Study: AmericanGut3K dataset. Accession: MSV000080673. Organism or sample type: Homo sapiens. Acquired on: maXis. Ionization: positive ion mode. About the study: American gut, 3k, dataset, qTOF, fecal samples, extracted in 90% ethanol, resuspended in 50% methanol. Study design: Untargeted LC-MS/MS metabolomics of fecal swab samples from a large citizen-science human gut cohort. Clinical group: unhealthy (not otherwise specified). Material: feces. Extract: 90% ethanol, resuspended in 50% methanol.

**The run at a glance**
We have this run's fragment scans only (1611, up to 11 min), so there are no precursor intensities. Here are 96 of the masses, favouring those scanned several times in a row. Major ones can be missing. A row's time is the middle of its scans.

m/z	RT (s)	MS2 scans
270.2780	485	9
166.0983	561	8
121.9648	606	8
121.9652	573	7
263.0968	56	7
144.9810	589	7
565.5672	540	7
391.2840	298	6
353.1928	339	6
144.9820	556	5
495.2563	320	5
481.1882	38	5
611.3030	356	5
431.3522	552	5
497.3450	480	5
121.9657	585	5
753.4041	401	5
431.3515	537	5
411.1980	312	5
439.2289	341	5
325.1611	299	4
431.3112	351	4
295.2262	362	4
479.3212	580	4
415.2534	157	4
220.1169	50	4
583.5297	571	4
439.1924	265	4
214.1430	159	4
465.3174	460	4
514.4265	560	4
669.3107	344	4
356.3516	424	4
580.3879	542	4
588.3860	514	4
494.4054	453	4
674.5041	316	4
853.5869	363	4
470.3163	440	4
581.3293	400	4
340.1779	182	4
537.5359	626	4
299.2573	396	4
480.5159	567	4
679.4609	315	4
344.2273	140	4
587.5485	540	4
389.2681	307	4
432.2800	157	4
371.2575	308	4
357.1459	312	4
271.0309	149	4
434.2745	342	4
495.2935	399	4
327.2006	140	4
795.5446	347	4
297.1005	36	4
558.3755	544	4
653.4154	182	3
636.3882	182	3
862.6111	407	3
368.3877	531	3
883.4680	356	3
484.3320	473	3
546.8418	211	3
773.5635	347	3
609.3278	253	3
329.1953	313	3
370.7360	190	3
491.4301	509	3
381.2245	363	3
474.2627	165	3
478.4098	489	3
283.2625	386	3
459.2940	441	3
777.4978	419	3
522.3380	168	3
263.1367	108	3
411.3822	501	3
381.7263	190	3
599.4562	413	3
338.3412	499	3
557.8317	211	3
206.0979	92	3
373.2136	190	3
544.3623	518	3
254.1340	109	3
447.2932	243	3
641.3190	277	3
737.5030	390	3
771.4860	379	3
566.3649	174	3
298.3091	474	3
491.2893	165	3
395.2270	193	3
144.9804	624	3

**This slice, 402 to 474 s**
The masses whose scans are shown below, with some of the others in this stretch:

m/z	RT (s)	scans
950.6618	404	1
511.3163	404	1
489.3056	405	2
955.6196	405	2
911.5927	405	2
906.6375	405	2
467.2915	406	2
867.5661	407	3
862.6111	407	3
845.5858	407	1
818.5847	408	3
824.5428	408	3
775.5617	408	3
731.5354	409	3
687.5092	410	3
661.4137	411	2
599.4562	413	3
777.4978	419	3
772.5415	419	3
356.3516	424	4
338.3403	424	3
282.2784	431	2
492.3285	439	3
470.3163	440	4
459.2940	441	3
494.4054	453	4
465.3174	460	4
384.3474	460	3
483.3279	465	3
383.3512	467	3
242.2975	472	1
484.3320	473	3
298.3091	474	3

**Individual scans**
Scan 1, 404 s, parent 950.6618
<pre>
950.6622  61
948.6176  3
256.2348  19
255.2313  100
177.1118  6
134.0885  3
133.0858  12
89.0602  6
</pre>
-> Likely CCCCCCCCCCCCCC(=O)OCCOCCOCCOCCOCCOCCOCCOCCOCCOCCOCCOCCOCCOCCOCCOCCO or a close isomer (C46H92O18, [M+NH4]+). Confidence 0.71. Likely class: Fatty Acyls.

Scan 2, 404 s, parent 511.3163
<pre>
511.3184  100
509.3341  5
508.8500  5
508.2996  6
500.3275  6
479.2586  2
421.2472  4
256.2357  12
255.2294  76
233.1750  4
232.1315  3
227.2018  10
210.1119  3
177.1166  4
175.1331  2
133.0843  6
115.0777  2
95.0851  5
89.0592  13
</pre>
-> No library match. Formula: undetermined. Small ions: 95.0851 C7H11+, 89.0592 C4H9O2+. Commonly read as 89.0592 (polyethylene glycol unit), though other structures fit.

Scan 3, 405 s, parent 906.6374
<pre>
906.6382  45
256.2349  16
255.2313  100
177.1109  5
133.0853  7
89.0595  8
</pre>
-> Likely CCCCCCCCCCCCCC(=O)OCCOCCOCCOCCOCCOCCOCCOCCOCCOCCOCCOCCOCCOCCOCCO or a close isomer (C44H88O17, [M+NH4]+). Confidence 0.78. Likely class: Fatty Acyls.

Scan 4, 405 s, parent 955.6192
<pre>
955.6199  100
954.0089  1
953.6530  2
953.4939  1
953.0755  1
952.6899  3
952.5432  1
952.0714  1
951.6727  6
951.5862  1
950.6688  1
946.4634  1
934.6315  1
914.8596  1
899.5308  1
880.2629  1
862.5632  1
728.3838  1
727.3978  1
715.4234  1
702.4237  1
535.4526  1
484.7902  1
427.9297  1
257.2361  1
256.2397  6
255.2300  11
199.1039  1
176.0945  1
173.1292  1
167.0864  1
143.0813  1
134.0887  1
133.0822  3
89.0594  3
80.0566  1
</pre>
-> Elutes with scan 1, and together they fit one molecule, C46H92O18, as [M+NH4]+ there and [M+Na]+ here. Tentatively CCCCCCCCCCCCCC(=O)OCCOCCOCCOCCOCCOCCOCCOCCOCCOCCOCCOCCOCCOCCOCCOCCO or a related isomer (C46H92O18, [M+Na]+). Another ion of the same compound would help confirm this. Confidence 0.70.

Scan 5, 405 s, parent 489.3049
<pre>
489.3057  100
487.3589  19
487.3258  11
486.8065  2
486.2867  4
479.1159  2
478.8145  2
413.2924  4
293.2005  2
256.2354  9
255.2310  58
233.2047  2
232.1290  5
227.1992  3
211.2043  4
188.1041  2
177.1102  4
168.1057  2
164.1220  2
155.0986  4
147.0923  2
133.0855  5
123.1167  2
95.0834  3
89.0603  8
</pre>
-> Best ion formula, uncertain: C25H45O9+. This spectrum alone may not be enough to confirm it. Confidence 0.73.

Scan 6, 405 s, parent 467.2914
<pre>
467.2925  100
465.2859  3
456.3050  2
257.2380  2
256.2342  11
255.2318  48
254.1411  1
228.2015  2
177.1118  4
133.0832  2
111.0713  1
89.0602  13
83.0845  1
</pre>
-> [M+Na]+ of C31H40O2; best candidate, uncertain: Menaquinone-4, CC(C)=CCCC(C)=CCCC(C)=CCCC(C)=CCC1=C(C)C(=O)c2ccccc2C1=O. A better scan would help confirm this. Confidence 0.53.
Candidates for C31H40O2 [M+Na]+, with the chance of each:
Menaquinone-4, CC(C)=CCCC(C)=CCCC(C)=CCCC(C)=CCC1=C(C)C(=O)c2ccccc2C1=O 53%
something else 47%

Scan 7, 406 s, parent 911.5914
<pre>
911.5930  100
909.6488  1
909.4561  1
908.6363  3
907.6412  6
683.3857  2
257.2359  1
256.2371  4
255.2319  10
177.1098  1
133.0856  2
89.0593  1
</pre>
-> Elutes with scan 3, and the two masses fit one molecule, C44H88O17, as [M+NH4]+ there and [M+Na]+ here. Likely CCCCCCCCCCCCCC(=O)OCCOCCOCCOCCOCCOCCOCCOCCOCCOCCOCCOCCOCCOCCOCCO or a close isomer (C44H88O17, [M+Na]+).

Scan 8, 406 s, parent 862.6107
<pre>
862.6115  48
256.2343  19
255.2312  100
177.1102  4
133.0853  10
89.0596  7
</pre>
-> Likely CCCCCCCCCCCCCC(=O)OCCOCCOCCOCCOCCOCCOCCOCCOCCOCCOCCOCCOCCOCCO or a close isomer (C42H84O16, [M+NH4]+). Confidence 0.78. Likely class: Fatty Acyls.

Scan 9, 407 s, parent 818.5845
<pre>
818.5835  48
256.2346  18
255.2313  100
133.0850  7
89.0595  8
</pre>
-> Likely CCCCCCCCCCCCCC(=O)OCCOCCOCCOCCOCCOCCOCCOCCOCCOCCOCCOCCOCCO or a close isomer (C40H80O15, [M+NH4]+). Confidence 0.78. Likely class: Fatty Acyls.

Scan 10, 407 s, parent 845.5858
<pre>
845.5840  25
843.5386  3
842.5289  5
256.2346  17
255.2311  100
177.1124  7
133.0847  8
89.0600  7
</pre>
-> Elutes with scan 8, and the two masses fit one molecule, C42H84O16, as [M+NH4]+ there and [M+H]+ here. Tentatively CCCCCCCCCCCCCC(=O)OCCOCCOCCOCCOCCOCCOCCOCCOCCOCCOCCOCCOCCOCCO or a related isomer (C42H84O16, [M+H]+). Confidence 0.62.

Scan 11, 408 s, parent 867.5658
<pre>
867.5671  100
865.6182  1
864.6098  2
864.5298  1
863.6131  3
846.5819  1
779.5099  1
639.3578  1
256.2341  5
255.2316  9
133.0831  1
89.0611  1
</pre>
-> Appears at about the same time as scan 8, and together they fit one molecule, C42H84O16, as [M+NH4]+ there and [M+Na]+ here. The ion is then C42H84NaO16+.

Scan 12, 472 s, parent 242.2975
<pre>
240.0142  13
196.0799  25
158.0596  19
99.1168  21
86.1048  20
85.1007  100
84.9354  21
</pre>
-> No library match. Formula: undetermined.

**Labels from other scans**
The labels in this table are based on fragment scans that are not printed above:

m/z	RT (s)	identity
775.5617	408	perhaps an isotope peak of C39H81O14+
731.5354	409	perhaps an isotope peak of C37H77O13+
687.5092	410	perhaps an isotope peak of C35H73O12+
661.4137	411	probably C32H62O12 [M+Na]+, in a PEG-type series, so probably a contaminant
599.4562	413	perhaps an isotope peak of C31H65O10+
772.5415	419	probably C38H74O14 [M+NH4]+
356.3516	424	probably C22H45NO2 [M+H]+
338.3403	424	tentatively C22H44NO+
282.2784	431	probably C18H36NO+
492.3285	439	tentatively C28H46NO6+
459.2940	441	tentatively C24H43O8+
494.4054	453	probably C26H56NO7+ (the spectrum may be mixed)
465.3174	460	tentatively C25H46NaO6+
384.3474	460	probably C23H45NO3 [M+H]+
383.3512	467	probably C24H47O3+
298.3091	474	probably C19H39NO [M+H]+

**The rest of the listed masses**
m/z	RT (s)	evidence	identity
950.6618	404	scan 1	likely CCCCCCCCCCCCCC(=O)OCCOCCOCCOCCOCCOCCOCCOCCOCCOCCOCCOCCOCCOCCOCCOCCO or an isomer, C46H92O18 [M+NH4]+, usually a lab contaminant
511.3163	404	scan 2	unassigned
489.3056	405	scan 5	tentatively C25H45O9+
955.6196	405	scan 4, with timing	probably [M+Na]+ of the molecule that gives 950.6618 (C46H92O18), usually a lab contaminant
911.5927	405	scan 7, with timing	probably [M+Na]+ of the molecule that gives 906.6375 (C44H88O17), usually a lab contaminant
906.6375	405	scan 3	likely CCCCCCCCCCCCCC(=O)OCCOCCOCCOCCOCCOCCOCCOCCOCCOCCOCCOCCOCCOCCOCCO or an isomer, C44H88O17 [M+NH4]+, usually a lab contaminant
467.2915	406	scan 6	tentatively Menaquinone-4, C31H40O2 [M+Na]+
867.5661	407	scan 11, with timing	probably [M+Na]+ of the molecule that gives 862.6111 (C42H84O16), usually a lab contaminant
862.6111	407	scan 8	likely CCCCCCCCCCCCCC(=O)OCCOCCOCCOCCOCCOCCOCCOCCOCCOCCOCCOCCOCCOCCO or an isomer, C42H84O16 [M+NH4]+, usually a lab contaminant
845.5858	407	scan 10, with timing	probably [M+H]+ of the molecule that gives 862.6111 (C42H84O16), usually a lab contaminant
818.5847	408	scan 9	likely CCCCCCCCCCCCCC(=O)OCCOCCOCCOCCOCCOCCOCCOCCOCCOCCOCCOCCOCCO or an isomer, C40H80O15 [M+NH4]+, usually a lab contaminant
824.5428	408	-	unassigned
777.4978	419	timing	probably [M+Na]+ of the molecule that gives 772.5415 (C38H74O14)
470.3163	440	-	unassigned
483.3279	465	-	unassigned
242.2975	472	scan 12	unassigned
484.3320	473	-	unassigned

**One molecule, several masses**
- At 404 s, 2 masses probably come from one molecule, likely CCCCCCCCCCCCCC(=O)OCCOCCOCCOCCOCCOCCOCCOCCOCCOCCOCCOCCOCCOCCOCCOCCO or an isomer (C46H92O18), usually a lab contaminant: 950.6618 [M+NH4]+ and 955.6196 [M+Na]+.
- At 405 s, 2 masses probably come from one molecule, likely CCCCCCCCCCCCCC(=O)OCCOCCOCCOCCOCCOCCOCCOCCOCCOCCOCCOCCOCCOCCOCCO or an isomer (C44H88O17), usually a lab contaminant: 906.6375 [M+NH4]+ and 911.5927 [M+Na]+.
- At 407 s, 3 masses probably come from one molecule, likely CCCCCCCCCCCCCC(=O)OCCOCCOCCOCCOCCOCCOCCOCCOCCOCCOCCOCCOCCOCCO or an isomer (C42H84O16), usually a lab contaminant: 862.6111 [M+NH4]+, 845.5858 [M+H]+ and 867.5661 [M+Na]+.
- At 419 s, 2 masses probably come from one molecule, C38H74O14: 772.5415 [M+NH4]+ and 777.4978 [M+Na]+.